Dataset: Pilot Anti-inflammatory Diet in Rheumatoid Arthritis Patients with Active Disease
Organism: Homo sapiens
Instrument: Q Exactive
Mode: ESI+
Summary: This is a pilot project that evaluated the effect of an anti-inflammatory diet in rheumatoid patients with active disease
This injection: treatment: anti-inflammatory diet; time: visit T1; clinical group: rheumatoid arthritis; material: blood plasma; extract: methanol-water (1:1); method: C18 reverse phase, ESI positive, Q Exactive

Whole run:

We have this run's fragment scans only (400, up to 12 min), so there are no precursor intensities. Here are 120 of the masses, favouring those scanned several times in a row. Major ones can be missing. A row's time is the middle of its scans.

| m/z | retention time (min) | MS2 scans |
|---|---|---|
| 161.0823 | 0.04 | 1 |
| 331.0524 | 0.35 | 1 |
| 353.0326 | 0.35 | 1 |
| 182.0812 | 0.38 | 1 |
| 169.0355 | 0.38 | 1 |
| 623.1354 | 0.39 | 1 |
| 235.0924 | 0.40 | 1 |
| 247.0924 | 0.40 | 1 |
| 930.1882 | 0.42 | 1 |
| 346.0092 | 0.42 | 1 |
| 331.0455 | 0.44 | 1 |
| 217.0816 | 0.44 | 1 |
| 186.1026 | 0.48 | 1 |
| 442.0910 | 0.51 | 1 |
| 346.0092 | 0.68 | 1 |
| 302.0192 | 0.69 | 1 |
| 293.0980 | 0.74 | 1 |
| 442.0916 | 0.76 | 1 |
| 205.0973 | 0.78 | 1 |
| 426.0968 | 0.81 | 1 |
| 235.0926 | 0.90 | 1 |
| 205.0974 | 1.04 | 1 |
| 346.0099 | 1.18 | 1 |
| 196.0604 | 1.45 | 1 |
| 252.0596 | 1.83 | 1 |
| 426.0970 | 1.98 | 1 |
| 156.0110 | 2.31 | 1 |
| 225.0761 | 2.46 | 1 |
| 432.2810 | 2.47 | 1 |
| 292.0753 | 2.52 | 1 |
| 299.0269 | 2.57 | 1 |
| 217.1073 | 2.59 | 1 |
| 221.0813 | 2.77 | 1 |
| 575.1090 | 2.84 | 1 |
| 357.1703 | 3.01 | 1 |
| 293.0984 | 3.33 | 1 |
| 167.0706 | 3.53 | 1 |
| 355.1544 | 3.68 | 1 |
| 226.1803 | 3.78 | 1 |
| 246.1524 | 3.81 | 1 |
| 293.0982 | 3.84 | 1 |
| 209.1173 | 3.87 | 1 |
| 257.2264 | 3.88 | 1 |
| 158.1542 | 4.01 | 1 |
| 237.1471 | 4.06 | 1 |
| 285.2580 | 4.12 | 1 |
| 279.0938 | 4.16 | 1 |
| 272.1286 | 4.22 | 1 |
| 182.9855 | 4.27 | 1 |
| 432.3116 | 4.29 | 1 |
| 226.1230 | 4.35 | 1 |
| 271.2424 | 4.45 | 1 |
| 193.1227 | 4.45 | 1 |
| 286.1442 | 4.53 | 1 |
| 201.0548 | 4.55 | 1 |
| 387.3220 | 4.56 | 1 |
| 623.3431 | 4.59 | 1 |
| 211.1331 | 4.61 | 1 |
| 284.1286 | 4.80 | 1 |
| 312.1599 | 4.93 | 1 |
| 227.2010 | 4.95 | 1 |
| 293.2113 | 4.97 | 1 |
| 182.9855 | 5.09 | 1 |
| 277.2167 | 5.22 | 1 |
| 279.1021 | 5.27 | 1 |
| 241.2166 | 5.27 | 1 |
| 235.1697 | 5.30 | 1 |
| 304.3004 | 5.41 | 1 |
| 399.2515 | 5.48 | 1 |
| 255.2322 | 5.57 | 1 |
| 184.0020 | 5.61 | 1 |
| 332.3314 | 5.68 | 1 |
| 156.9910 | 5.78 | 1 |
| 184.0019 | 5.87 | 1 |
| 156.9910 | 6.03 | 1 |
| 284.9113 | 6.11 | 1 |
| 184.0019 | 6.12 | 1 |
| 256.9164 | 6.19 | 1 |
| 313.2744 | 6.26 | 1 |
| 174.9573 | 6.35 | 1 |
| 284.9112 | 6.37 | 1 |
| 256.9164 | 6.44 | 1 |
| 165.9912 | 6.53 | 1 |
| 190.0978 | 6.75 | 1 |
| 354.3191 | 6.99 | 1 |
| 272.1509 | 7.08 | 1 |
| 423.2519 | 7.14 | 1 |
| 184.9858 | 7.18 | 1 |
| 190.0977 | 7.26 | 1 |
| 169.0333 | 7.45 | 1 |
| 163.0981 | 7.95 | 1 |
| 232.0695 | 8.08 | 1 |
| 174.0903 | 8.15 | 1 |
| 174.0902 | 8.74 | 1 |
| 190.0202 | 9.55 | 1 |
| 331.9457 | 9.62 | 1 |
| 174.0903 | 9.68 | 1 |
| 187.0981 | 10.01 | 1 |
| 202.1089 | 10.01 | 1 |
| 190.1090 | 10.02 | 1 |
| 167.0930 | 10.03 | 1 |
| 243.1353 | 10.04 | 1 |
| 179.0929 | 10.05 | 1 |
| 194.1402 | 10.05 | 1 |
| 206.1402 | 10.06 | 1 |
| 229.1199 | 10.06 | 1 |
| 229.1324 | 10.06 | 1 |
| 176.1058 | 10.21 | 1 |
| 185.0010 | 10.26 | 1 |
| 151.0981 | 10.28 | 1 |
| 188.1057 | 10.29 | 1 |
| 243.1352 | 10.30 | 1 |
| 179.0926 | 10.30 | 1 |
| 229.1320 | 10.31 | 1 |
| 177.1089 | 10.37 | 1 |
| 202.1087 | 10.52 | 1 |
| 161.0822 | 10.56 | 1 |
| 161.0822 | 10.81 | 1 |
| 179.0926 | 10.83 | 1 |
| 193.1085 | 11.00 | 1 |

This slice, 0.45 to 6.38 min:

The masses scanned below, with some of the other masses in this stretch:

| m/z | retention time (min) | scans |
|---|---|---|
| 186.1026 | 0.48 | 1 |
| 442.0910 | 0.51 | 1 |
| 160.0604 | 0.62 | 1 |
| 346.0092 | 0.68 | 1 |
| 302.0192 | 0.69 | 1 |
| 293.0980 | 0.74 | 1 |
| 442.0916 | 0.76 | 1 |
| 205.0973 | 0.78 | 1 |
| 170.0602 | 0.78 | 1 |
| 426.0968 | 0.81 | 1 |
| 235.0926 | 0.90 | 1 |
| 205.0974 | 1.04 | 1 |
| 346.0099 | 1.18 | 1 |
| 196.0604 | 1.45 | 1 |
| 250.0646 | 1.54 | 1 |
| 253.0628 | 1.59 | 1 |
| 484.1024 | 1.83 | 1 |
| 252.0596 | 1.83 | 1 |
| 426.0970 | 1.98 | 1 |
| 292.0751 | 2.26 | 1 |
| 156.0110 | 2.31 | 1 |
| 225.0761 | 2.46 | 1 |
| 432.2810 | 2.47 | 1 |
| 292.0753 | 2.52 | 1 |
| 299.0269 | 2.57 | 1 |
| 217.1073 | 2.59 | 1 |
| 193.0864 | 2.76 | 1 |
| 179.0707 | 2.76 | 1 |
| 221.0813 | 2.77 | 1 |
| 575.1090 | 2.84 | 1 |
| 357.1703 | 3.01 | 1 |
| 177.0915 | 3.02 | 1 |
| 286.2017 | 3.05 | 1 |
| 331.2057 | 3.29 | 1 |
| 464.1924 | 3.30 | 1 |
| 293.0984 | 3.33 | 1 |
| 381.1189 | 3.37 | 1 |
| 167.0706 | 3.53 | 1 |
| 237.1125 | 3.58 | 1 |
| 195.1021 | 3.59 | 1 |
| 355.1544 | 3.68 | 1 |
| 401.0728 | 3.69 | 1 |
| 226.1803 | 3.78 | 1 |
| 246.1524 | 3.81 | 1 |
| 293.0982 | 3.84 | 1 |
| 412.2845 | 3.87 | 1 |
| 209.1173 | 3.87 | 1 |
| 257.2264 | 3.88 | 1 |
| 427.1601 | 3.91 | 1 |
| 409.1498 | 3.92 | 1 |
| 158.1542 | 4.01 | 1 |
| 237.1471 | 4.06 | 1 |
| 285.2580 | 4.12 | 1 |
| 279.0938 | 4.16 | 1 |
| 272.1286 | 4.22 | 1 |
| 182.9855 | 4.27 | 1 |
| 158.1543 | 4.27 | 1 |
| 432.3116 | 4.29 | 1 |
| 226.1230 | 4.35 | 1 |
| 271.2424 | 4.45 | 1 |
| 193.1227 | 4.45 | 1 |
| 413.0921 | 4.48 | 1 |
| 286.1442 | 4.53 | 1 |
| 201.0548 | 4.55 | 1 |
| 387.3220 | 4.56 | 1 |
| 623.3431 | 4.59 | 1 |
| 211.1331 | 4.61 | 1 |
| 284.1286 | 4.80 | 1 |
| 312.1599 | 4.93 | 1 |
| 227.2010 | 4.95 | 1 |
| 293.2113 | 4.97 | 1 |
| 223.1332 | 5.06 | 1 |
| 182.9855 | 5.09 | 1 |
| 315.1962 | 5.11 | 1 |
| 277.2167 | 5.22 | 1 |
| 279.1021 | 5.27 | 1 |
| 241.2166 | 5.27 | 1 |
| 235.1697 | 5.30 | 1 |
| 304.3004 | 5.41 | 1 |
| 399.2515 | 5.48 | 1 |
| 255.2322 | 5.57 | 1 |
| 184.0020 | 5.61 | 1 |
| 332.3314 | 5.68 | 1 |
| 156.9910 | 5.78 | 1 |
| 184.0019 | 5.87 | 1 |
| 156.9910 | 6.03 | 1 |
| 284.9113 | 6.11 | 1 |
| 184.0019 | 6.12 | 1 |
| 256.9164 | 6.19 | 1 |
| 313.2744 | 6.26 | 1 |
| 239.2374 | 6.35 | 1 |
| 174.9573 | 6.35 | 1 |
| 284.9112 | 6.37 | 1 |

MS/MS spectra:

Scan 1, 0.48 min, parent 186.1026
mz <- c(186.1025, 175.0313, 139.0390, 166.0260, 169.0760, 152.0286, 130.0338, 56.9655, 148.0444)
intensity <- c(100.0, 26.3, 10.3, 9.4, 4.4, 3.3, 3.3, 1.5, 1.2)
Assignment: Mass differences fit NH3 to 169.0760. No formula scored well. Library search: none.

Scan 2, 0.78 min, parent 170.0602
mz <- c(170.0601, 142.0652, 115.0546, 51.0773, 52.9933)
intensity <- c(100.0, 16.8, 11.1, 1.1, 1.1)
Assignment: Ion formula C11H8NO+; adduct and structure open. Confidence 1.00.
Annotated peaks: 170.0601 = precursor; 142.0652 = C10H8N+ (loss of CO); 115.0546 = C9H7+ (loss of C2HNO)

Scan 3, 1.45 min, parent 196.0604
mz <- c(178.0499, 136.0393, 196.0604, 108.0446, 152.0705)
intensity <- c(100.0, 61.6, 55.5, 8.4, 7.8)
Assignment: Likely formula C9H9NO4 ([M+H]+, ion C9H10NO4+). Confidence 0.97.
Annotated peaks: 196.0604 = precursor; 178.0499 = C9H8NO3+ (loss of H2O); 152.0705 = C8H10NO2+ (loss of CO2); 136.0393 = C7H6NO2+ (loss of C2H4O2); 108.0446 = C6H6NO+ (loss of C3H4O3)

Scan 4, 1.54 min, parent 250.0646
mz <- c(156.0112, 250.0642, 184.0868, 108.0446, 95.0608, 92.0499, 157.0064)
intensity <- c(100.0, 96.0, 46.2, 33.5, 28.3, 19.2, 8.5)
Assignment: [M+H]+, C11H11N3O2S, Nc1ccc(S(=O)(=O)Nc2ccccn2)cc1, Sulfapyridine [level 2].
Annotated peaks: 250.0642 = precursor; 184.0868 = C11H10N3+ (loss of H2O2S); 157.0064 = C5H5N2O2S+ from *S(=O)(=O)Nc1ccccn1; 156.0112 = C6H6NO2S+ from *S(=O)(=O)c1ccc(N)cc1; 108.0446 = C6H6NO+; 95.0608 = C5H7N2+ from *Nc1ccccn1; 92.0499 = C6H6N+ from *c1ccc(N)cc1

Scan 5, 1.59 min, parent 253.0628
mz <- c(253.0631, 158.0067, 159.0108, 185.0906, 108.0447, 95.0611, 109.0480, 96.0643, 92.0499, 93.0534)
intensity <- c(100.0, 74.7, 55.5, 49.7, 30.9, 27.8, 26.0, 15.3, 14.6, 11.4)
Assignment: Low-mass fragments fit 108.0447 C6H6NO+, 95.0611 C5H7N2+, 92.0499 C6H6N+. No formula scored well. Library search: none.

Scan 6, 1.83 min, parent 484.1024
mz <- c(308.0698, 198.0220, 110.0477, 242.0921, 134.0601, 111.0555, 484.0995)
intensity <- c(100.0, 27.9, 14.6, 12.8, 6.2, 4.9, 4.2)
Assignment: Likely formula C19H21N3O10S ([M+H]+, ion C19H22N3O10S+). Confidence 0.98.
Annotated peaks: 484.0995 = precursor; 308.0698 = C13H14N3O4S+; 242.0921 = C13H12N3O2+; 198.0220 = C8H8NO3S+; 134.0601 = C8H8NO+; 111.0555 = C5H7N2O+; 110.0477 = C5H6N2O+•

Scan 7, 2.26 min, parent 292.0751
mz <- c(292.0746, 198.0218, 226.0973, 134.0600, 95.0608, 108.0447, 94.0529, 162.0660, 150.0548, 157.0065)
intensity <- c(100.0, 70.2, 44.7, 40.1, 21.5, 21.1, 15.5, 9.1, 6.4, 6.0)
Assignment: [M+H]+ of C13H13N3O3S, probably CC(=O)Nc1ccc(S(=O)(=O)Nc2ccccn2)cc1. Confidence 0.82.
Structure candidates for C13H13N3O3S [M+H]+, most likely first: CC(=O)Nc1ccc(S(=O)(=O)Nc2ccccn2)cc1, p=0.82; other, p=0.18
Annotated peaks: 292.0746 = precursor; 226.0973 = C13H12N3O+ (loss of H2O2S); 198.0218 = C8H8NO3S+ from *S(=O)(=O)c1ccc(NC(C)=O)cc1; 162.0660 = C8H8N3O+; 157.0065 = C5H5N2O2S+ from *S(=O)(=O)Nc1ccccn1; 150.0548 = C8H8NO2+; 134.0600 = C8H8NO+ from *c1ccc(NC(C)=O)cc1; 108.0447 = C6H6NO+; 95.0608 = C5H7N2+ from *Nc1ccccn1; 94.0529 = C5H6N2+•

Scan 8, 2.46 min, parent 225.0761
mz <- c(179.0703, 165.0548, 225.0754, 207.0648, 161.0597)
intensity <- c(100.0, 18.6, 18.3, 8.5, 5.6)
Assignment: Likely formula C11H12O5 ([M+H]+, ion C11H13O5+). Confidence 0.90.
Annotated peaks: 225.0754 = precursor; 207.0648 = C11H11O4+ (loss of H2O); 179.0703 = C10H11O3+ (loss of CH2O2); 165.0548 = C9H9O3+ (loss of C2H4O2); 161.0597 = C10H9O2+ (loss of CH2O2 + H2O)

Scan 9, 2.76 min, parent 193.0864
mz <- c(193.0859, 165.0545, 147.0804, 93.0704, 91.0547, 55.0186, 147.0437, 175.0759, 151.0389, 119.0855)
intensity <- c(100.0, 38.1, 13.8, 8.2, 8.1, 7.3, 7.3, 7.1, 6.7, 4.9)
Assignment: Ion formula C11H13O3+; adduct and structure open. Confidence 0.99.
Annotated peaks: 193.0859 = precursor; 175.0759 = C11H11O2+ (loss of H2O); 165.0545 = C9H9O3+ (loss of C2H4); 151.0389 = C8H7O3+ (loss of C3H6); 147.0804 = C10H11O+ (loss of CH2O2); 147.0437 = C9H7O2+ (loss of C2H6O); 119.0855 = C9H11+ (loss of C2H2O3); 93.0704 = C7H9+; 91.0547 = C7H7+; 55.0186 = C3H3O+

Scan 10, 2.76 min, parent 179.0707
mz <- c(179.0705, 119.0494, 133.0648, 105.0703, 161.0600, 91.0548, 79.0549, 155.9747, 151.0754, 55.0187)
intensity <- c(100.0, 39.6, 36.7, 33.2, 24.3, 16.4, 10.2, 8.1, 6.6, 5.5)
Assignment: Ion formula C10H11O3+; adduct and structure open. Confidence 1.00.
Annotated peaks: 179.0705 = precursor; 161.0600 = C10H9O2+ (loss of H2O); 151.0754 = C9H11O2+ (loss of CO); 133.0648 = C9H9O+ (loss of CH2O2); 119.0494 = C8H7O+ (loss of C2H4O2); 105.0703 = C8H9+ (loss of C2H2O3); 91.0548 = C7H7+ (loss of C3H4O3); 79.0549 = C6H7+; 55.0187 = C3H3O+

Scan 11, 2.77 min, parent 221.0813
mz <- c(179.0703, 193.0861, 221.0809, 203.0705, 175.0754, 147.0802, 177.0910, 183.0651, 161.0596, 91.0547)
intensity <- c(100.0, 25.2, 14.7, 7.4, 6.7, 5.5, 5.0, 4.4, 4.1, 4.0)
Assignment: Ion formula C12H13O4+; adduct and structure open. Confidence 1.00.
Annotated peaks: 221.0809 = precursor; 203.0705 = C12H11O3+ (loss of H2O); 193.0861 = C11H13O3+ (loss of CO); 183.0651 = C9H11O4+ (loss of C3H2); 179.0703 = C10H11O3+ (loss of C2H2O); 177.0910 = C11H13O2+ (loss of CO2); 175.0754 = C11H11O2+ (loss of CH2O2); 161.0596 = C10H9O2+ (loss of C2H4O2); 147.0802 = C10H11O+ (loss of C2H2O3); 91.0547 = C7H7+

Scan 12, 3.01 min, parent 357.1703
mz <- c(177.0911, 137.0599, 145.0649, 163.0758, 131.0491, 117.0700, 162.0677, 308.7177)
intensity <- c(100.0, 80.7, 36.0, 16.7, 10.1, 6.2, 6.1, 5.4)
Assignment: Ion formula C21H25O5+; adduct and structure open. Confidence 1.00.
Annotated peaks: 177.0911 = C11H13O2+; 163.0758 = C10H11O2+; 145.0649 = C10H9O+; 137.0599 = C8H9O2+; 131.0491 = C9H7O+; 117.0700 = C9H9+

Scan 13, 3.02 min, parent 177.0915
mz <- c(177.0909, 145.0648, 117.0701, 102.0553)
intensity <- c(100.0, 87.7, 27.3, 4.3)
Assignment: Ion formula C11H13O2+; adduct and structure open. Confidence 1.00.
Annotated peaks: 177.0909 = precursor; 145.0648 = C10H9O+ (loss of CH4O); 117.0701 = C9H9+ (loss of C2H4O2)

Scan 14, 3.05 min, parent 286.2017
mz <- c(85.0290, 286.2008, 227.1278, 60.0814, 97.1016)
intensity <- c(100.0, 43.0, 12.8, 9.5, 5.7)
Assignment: Fragments are those of a acylcarnitine. Mass fits CAR 8:1, C15H27NO4, as [M+H]+.
Annotated peaks: 286.2008 = precursor; 227.1278 = C12H19O4+ (loss of C3H9N); 97.1016 = C7H13+; 85.0290 = C4H5O2+; 60.0814 = C3H10N+

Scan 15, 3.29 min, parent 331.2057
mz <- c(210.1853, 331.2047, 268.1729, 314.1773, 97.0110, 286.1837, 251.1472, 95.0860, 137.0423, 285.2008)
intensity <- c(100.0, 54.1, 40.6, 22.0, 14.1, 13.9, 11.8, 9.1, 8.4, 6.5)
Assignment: Ion formula C16H31N2O3S+; adduct and structure open. Confidence 0.96.
Annotated peaks: 331.2047 = precursor; 286.1837 = C15H28NO2S+ (loss of CH3NO); 285.2008 = C15H29N2OS+ (loss of CH2O2); 268.1729 = C15H26NOS+ (loss of CH5NO2); 251.1472 = C15H23OS+; 210.1853 = C13H24NO+; 137.0423 = C8H9S+; 97.0110 = C5H5S+; 95.0860 = C7H11+

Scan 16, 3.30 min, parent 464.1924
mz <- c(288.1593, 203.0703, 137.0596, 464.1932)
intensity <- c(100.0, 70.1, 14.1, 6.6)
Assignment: Likely formula C23H29NO9 ([M+H]+, ion C23H30NO9+). Confidence 0.98.
Structure candidates for C23H29NO9 [M+H]+, most likely first: COc1cc(C=CC=CC(=O)N2CCCCC2)ccc1OC1OC(C(=O)O)C(O)C(O)C1O (in silico), p=0.21; COc1ccc(C=CC=CC(=O)N2CCCCC2)cc1OC1OC(C(=O)O)C(O)C(O)C1O (in silico), p=0.03; other, p=0.76
Annotated peaks: 464.1932 = precursor; 288.1593 = C17H22NO3+; 203.0703 = C12H11O3+; 137.0596 = C8H9O2+

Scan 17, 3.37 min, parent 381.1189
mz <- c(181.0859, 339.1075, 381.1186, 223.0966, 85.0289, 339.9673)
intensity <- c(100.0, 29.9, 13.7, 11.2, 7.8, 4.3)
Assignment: Ion formula probably C18H21O9+. Another ion of the same compound would help confirm this. Confidence 0.55.
Annotated peaks: 381.1186 = precursor; 339.1075 = C16H19O8+ (loss of C2H2O); 223.0966 = C12H15O4+; 181.0859 = C10H13O3+; 85.0289 = C4H5O2+

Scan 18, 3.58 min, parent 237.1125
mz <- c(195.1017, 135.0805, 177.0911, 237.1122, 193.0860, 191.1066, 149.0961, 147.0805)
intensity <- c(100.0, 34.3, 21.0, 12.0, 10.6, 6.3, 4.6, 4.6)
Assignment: Likely formula C13H16O4 ([M+H]+, ion C13H17O4+). Confidence 0.88.
Annotated peaks: 237.1122 = precursor; 195.1017 = C11H15O3+ (loss of C2H2O); 193.0860 = C11H13O3+ (loss of C2H4O); 191.1066 = C12H15O2+ (loss of CH2O2); 177.0911 = C11H13O2+ (loss of C2H4O2); 149.0961 = C10H13O+ (loss of C3H4O3); 147.0805 = C10H11O+ (loss of C3H6O3); 135.0805 = C9H11O+

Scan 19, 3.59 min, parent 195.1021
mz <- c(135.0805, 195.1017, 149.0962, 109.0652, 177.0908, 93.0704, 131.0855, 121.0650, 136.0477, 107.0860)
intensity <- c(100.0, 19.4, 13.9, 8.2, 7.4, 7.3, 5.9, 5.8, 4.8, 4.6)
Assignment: Ion formula C11H15O3+; adduct and structure open. Confidence 1.00.
Annotated peaks: 195.1017 = precursor; 177.0908 = C11H13O2+ (loss of H2O); 149.0962 = C10H13O+ (loss of CH2O2); 135.0805 = C9H11O+ (loss of C2H4O2); 131.0855 = C10H11+ (loss of CH2O2 + H2O); 121.0650 = C8H9O+ (loss of C3H6O2); 109.0652 = C7H9O+ (loss of C4H6O2); 107.0860 = C8H11+ (loss of C3H4O3); 93.0704 = C7H9+

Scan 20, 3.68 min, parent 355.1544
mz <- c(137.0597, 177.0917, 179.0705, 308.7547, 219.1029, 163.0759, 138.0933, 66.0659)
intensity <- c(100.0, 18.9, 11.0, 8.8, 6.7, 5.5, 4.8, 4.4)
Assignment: [M+H-H2O]+ of C21H24O6; a weak lead is COc1cc(CCC(=O)CC(=O)CCc2ccc(O)c(CO)c2)ccc1O or something close to it. Confidence 0.50.
Annotated peaks: 179.0705 = C10H11O3+; 177.0917 = C11H13O2+; 163.0759 = C10H11O2+; 137.0597 = C8H9O2+

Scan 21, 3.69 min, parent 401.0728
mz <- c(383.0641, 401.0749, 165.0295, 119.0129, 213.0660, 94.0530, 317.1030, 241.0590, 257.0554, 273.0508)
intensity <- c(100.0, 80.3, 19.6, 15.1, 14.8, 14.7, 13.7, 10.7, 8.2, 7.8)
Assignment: Ranked ion formulas (unconfirmed): C17H13N4O8+, score 0.13. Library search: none.

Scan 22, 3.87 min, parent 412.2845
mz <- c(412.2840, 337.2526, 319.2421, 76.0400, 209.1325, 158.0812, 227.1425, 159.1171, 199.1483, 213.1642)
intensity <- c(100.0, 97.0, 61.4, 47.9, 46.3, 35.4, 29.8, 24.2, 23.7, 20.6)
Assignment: Likely formula C26H41NO5 ([M+H-2H2O]+, ion C26H38NO3+). Confidence 0.90.
Annotated peaks: 412.2840 = precursor; 337.2526 = C24H33O+ (loss of C2H5NO2); 319.2421 = C24H31+ (loss of C2H7NO3); 227.1425 = C16H19O+; 213.1642 = C16H21+; 209.1325 = C16H17+; 199.1483 = C15H19+; 159.1171 = C12H15+; 158.0812 = C7H12NO3+; 76.0400 = C2H6NO2+

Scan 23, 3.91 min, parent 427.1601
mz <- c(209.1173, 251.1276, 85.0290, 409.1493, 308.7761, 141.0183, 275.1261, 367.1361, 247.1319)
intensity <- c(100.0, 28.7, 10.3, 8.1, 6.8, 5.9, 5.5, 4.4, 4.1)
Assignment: Ion formula C20H27O10+; adduct and structure open. Confidence 0.98.
Annotated peaks: 409.1493 = C20H25O9+ (loss of H2O); 251.1276 = C14H19O4+; 209.1173 = C12H17O3+; 141.0183 = C6H5O4+; 85.0290 = C4H5O2+

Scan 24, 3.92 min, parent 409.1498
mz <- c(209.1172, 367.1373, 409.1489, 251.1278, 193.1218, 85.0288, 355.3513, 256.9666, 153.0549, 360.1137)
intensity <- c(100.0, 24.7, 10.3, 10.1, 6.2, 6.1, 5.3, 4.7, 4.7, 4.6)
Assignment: Ion formula C20H25O9+; adduct and structure open. Another ion of the same compound would help confirm this. Confidence 0.94.
Annotated peaks: 409.1489 = precursor; 251.1278 = C14H19O4+; 209.1172 = C12H17O3+; 193.1218 = C12H17O2+; 153.0549 = C8H9O3+; 85.0288 = C4H5O2+

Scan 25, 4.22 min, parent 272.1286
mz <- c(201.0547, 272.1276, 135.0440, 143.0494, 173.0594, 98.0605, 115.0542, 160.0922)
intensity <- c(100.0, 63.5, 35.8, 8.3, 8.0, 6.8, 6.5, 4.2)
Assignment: Formula C16H17NO3, ion [M+H]+. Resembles Piperyline (O=C(C=CC=Cc1ccc2c(c1)OCO2)N1CCCC1) but not peak for peak; possibly an isomer.
Annotated peaks: 272.1276 = precursor; 201.0547 = C12H9O3+ (loss of C4H9N); 173.0594 = C11H9O2+ (loss of C5H9NO); 143.0494 = C10H7O+; 135.0440 = C8H7O2+; 115.0542 = C9H7+; 98.0605 = C5H8NO+

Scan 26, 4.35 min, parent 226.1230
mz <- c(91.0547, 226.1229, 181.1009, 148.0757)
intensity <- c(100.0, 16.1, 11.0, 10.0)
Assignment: Likely formula C15H15NO ([M+H]+, ion C15H16NO+). Confidence 0.99.
Structure candidates for C15H15NO [M+H]+, most likely first: N,N-dibenzylformamide, O=CN(Cc1ccccc1)Cc1ccccc1, p=0.35; N-Benzyl-2-phenylacetamide, O=C(Cc1ccccc1)NCc1ccccc1, p=0.12; other, p=0.53
Annotated peaks: 226.1229 = precursor; 181.1009 = C14H13+ (loss of CH3NO); 148.0757 = C9H10NO+ (loss of C6H6); 91.0547 = C7H7+

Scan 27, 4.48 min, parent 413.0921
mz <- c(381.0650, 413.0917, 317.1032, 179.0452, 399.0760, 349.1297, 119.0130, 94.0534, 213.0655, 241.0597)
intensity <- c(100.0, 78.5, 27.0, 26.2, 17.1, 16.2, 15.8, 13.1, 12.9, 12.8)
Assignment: Mass differences fit CH4O to 381.0650. Ranked ion formulas (unconfirmed): C19H17N4O5S+, score 0.48. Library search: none.

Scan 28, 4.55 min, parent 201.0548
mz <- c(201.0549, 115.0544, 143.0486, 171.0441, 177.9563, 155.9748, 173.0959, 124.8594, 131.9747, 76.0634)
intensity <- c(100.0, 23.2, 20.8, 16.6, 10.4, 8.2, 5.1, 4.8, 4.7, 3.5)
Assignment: Tentatively Piperic Acid, O=C(O)C=CC=Cc1ccc2c(c1)OCO2 (C12H10O4, [M+H-H2O]+). Confidence 0.67.
Structure candidates, most likely first: Piperic Acid, O=C(O)C=CC=Cc1ccc2c(c1)OCO2 as [M+H-H2O]+, p=0.67; 4-(1,3-benzodioxol-5-ylmethylidene)cyclobut-2-en-1-one, O=C1C=CC1=Cc1ccc2c(c1)OCO2 as [M+H]+, p=0.04; other, p=0.29
Annotated peaks: 201.0549 = precursor; 171.0441 = C11H7O2+ (loss of CH2O); 143.0486 = C10H7O+ (loss of C2H2O2); 115.0544 = C9H7+ (loss of C3H2O3)

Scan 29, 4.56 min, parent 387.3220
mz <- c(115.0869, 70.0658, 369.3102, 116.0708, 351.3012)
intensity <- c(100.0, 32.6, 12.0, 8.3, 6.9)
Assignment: Tentative: 3-hydroxyhexadecanoyl ornithine (C21H42N2O4, [M+H]+), CCCCCCCCCCCCCC(O)CC(=O)NC(CCCN)C(=O)O, or a close isomer. Could also be (3-hydroxypentadecanoyl)lysine.
Annotated peaks: 369.3102 = C21H41N2O3+ (loss of H2O); 351.3012 = C21H39N2O2+ (loss of 2 H2O); 116.0708 = C5H10NO2+; 115.0869 = C5H11N2O+; 70.0658 = C4H8N+

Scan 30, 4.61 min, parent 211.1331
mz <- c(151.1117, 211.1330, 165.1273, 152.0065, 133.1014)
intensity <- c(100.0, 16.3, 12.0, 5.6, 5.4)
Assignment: Likely formula C12H18O3 ([M+H]+, ion C12H19O3+). Confidence 0.91.
Structure candidates for C12H18O3 [M+H]+, most likely first: Jasmonic acid, CCC=CCC1C(=O)CCC1CC(=O)O, p=0.21; CCCc1oc(CCC(=O)O)c(C)c1C (in silico), p=0.09; other, p=0.70
Annotated peaks: 211.1330 = precursor; 165.1273 = C11H17O+ (loss of CH2O2); 151.1117 = C10H15O+ (loss of C2H4O2); 133.1014 = C10H13+ (loss of C2H6O3)

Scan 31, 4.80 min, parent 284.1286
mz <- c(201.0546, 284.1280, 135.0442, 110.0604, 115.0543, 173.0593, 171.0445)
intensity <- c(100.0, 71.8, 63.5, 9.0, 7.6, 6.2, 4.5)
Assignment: Ion formula C17H18NO3+; adduct and structure open. Confidence 1.00. Class: Benzodioxoles.
Annotated peaks: 284.1280 = precursor; 201.0546 = C12H9O3+ (loss of C5H9N); 173.0593 = C11H9O2+; 171.0445 = C11H7O2+; 135.0442 = C8H7O2+; 115.0543 = C9H7+; 110.0604 = C6H8NO+

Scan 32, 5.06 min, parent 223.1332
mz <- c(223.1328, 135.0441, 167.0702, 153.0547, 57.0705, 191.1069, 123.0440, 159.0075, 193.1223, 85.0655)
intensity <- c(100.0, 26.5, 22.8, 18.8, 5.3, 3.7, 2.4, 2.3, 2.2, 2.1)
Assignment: Ion formula C13H19O3+; adduct and structure open. Confidence 0.99.
Annotated peaks: 223.1328 = precursor; 193.1223 = C12H17O2+ (loss of CH2O); 191.1069 = C12H15O2+ (loss of CH4O); 167.0702 = C9H11O3+ (loss of C4H8); 153.0547 = C8H9O3+ (loss of C5H10); 135.0441 = C8H7O2+ (loss of C5H12O); 123.0440 = C7H7O2+; 85.0655 = C5H9O+; 57.0705 = C4H9+

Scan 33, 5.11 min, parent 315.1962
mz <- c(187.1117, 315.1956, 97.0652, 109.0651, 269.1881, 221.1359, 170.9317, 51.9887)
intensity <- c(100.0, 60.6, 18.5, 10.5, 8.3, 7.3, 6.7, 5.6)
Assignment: Ion formula probably C20H27O3+. Confidence 0.80.
Annotated peaks: 315.1956 = precursor; 187.1117 = C13H15O+; 109.0651 = C7H9O+; 97.0652 = C6H9O+

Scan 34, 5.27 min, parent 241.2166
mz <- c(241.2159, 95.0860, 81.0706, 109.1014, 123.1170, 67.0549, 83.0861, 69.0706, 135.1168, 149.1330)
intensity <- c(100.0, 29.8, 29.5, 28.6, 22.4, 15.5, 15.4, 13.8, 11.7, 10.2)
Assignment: Ion formula C15H29O2+; adduct and structure open. Confidence 0.99.
Annotated peaks: 241.2159 = precursor; 123.1170 = C9H15+; 109.1014 = C8H13+; 95.0860 = C7H11+; 83.0861 = C6H11+; 81.0706 = C6H9+; 69.0706 = C5H9+; 67.0549 = C5H7+

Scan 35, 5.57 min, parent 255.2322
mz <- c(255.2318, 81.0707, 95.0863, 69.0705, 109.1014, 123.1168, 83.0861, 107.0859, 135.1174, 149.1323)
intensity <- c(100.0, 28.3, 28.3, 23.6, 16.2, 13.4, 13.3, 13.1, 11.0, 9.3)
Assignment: Ion formula C16H31O2+; adduct and structure open. Confidence 1.00.
Annotated peaks: 255.2318 = precursor; 135.1174 = C10H15+; 123.1168 = C9H15+; 109.1014 = C8H13+; 107.0859 = C8H11+; 95.0863 = C7H11+; 83.0861 = C6H11+; 81.0707 = C6H9+; 69.0705 = C5H9+

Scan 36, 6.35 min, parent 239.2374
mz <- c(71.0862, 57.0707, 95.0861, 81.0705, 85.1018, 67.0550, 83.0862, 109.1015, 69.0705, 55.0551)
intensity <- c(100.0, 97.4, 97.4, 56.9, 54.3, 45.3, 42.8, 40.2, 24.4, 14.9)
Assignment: Ion formula C16H31O+; adduct and structure open. Confidence 1.00.
Annotated peaks: 109.1015 = C8H13+; 95.0861 = C7H11+; 85.1018 = C6H13+; 83.0862 = C6H11+; 81.0705 = C6H9+; 71.0862 = C5H11+; 69.0705 = C5H9+; 67.0550 = C5H7+; 57.0707 = C4H9+; 55.0551 = C4H7+

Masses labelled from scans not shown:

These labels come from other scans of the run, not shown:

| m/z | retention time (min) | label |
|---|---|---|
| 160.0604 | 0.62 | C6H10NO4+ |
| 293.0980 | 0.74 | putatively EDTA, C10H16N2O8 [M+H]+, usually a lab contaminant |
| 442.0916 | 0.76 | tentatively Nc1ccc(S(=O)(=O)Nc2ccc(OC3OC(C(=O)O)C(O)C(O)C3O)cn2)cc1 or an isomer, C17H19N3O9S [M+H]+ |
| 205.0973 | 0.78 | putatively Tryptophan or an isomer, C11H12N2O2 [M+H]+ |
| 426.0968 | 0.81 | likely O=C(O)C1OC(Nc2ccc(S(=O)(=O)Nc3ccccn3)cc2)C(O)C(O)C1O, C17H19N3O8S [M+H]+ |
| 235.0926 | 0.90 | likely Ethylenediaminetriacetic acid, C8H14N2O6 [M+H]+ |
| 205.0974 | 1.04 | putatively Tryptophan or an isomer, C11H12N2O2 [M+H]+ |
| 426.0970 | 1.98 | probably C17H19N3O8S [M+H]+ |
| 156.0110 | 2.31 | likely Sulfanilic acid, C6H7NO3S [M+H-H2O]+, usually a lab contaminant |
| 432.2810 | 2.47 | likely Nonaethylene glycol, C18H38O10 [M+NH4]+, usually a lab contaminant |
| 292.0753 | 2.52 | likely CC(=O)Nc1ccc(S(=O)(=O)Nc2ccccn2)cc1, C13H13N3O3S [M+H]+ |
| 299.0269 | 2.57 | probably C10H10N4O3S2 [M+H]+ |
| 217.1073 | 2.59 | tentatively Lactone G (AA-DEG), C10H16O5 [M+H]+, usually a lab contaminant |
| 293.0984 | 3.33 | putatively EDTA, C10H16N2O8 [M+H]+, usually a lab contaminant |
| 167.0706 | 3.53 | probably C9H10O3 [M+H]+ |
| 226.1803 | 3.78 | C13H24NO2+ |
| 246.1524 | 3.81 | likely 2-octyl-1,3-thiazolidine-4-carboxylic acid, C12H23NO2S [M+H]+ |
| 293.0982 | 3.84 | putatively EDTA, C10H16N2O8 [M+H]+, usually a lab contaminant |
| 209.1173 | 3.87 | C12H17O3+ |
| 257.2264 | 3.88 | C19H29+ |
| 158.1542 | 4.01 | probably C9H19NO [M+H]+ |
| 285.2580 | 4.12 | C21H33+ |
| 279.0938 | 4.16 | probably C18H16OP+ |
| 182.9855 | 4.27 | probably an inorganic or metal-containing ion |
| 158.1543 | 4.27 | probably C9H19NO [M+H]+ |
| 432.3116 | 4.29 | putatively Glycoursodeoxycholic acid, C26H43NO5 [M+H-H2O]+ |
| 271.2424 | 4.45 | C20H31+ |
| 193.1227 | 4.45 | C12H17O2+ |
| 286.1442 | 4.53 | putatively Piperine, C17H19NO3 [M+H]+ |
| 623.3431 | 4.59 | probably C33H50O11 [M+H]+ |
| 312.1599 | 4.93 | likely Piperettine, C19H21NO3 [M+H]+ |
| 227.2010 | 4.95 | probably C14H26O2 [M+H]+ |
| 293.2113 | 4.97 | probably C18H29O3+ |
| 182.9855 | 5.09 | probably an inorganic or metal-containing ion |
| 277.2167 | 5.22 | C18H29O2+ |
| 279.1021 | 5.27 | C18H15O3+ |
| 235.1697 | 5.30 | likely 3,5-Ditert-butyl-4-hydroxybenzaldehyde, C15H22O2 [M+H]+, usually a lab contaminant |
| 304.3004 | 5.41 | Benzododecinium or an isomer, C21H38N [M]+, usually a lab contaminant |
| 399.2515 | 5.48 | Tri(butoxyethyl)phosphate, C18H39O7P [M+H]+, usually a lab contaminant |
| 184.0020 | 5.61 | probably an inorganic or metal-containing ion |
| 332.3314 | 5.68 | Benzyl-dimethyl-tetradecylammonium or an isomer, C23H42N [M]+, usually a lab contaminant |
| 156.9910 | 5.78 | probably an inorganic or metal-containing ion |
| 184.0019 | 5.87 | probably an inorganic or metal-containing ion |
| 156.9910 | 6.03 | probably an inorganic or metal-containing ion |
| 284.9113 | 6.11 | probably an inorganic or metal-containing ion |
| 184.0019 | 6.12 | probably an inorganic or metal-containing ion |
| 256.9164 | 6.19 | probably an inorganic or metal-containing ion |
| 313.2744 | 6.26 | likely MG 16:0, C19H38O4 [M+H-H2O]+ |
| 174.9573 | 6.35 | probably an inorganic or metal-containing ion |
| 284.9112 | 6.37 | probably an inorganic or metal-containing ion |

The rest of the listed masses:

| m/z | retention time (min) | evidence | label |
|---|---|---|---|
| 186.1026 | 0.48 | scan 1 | unknown |
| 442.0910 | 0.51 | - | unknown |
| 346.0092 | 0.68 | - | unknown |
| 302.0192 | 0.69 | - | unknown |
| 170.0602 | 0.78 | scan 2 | C11H8NO+ |
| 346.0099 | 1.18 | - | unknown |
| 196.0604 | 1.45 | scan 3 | probably C9H9NO4 [M+H]+ |
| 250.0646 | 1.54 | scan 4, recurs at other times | putatively Sulfapyridine, C11H11N3O2S [M+H]+, often an added standard (perhaps background, or a peak's tail) |
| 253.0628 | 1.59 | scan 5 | unknown |
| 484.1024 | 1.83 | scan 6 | probably C19H21N3O10S [M+H]+ |
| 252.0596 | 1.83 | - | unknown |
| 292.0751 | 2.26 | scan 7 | likely CC(=O)Nc1ccc(S(=O)(=O)Nc2ccccn2)cc1, C13H13N3O3S [M+H]+ |
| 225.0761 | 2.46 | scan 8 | probably C11H12O5 [M+H]+ |
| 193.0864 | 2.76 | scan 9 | C11H13O3+ |
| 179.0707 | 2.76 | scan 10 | C10H11O3+ |
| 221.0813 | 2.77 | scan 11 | C12H13O4+ |
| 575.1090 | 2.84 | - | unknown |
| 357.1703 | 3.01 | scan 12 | C21H25O5+ |
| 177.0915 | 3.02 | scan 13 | C11H13O2+ |
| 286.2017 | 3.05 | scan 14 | CAR 8:1, C15H27NO4 [M+H]+ |
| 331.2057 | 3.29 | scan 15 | C16H31N2O3S+ |
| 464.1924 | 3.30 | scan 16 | probably C23H29NO9 [M+H]+ |
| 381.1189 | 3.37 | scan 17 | tentatively C18H21O9+ |
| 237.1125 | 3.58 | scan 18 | probably C13H16O4 [M+H]+ |
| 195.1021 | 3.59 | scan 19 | C11H15O3+ |
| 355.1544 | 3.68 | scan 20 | tentatively COc1cc(CCC(=O)CC(=O)CCc2ccc(O)c(CO)c2)ccc1O or an isomer, C21H24O6 [M+H-H2O]+ |
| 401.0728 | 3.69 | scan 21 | unknown |
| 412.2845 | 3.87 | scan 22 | probably C26H41NO5 [M+H-2H2O]+ |
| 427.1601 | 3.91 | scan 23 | C20H27O10+ |
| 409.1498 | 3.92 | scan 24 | probably C20H25O9+ |
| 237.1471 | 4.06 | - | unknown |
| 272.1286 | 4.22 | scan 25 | tentatively Piperyline or an isomer, C16H17NO3 [M+H]+ |
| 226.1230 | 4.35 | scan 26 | probably C15H15NO [M+H]+ |
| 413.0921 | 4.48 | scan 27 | unknown |
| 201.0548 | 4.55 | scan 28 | tentatively Piperic Acid, C12H10O4 [M+H-H2O]+ |
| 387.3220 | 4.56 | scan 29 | tentatively 3-hydroxyhexadecanoyl ornithine or an isomer, C21H42N2O4 [M+H]+ |
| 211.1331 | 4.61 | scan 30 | probably C12H18O3 [M+H]+ |
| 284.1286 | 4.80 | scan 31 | C17H18NO3+ |
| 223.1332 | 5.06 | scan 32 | C13H19O3+ |
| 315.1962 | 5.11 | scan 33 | tentatively C20H27O3+ |
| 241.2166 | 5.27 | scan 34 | C15H29O2+ |
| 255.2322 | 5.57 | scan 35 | C16H31O2+ |
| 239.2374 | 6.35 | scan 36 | C16H31O+ |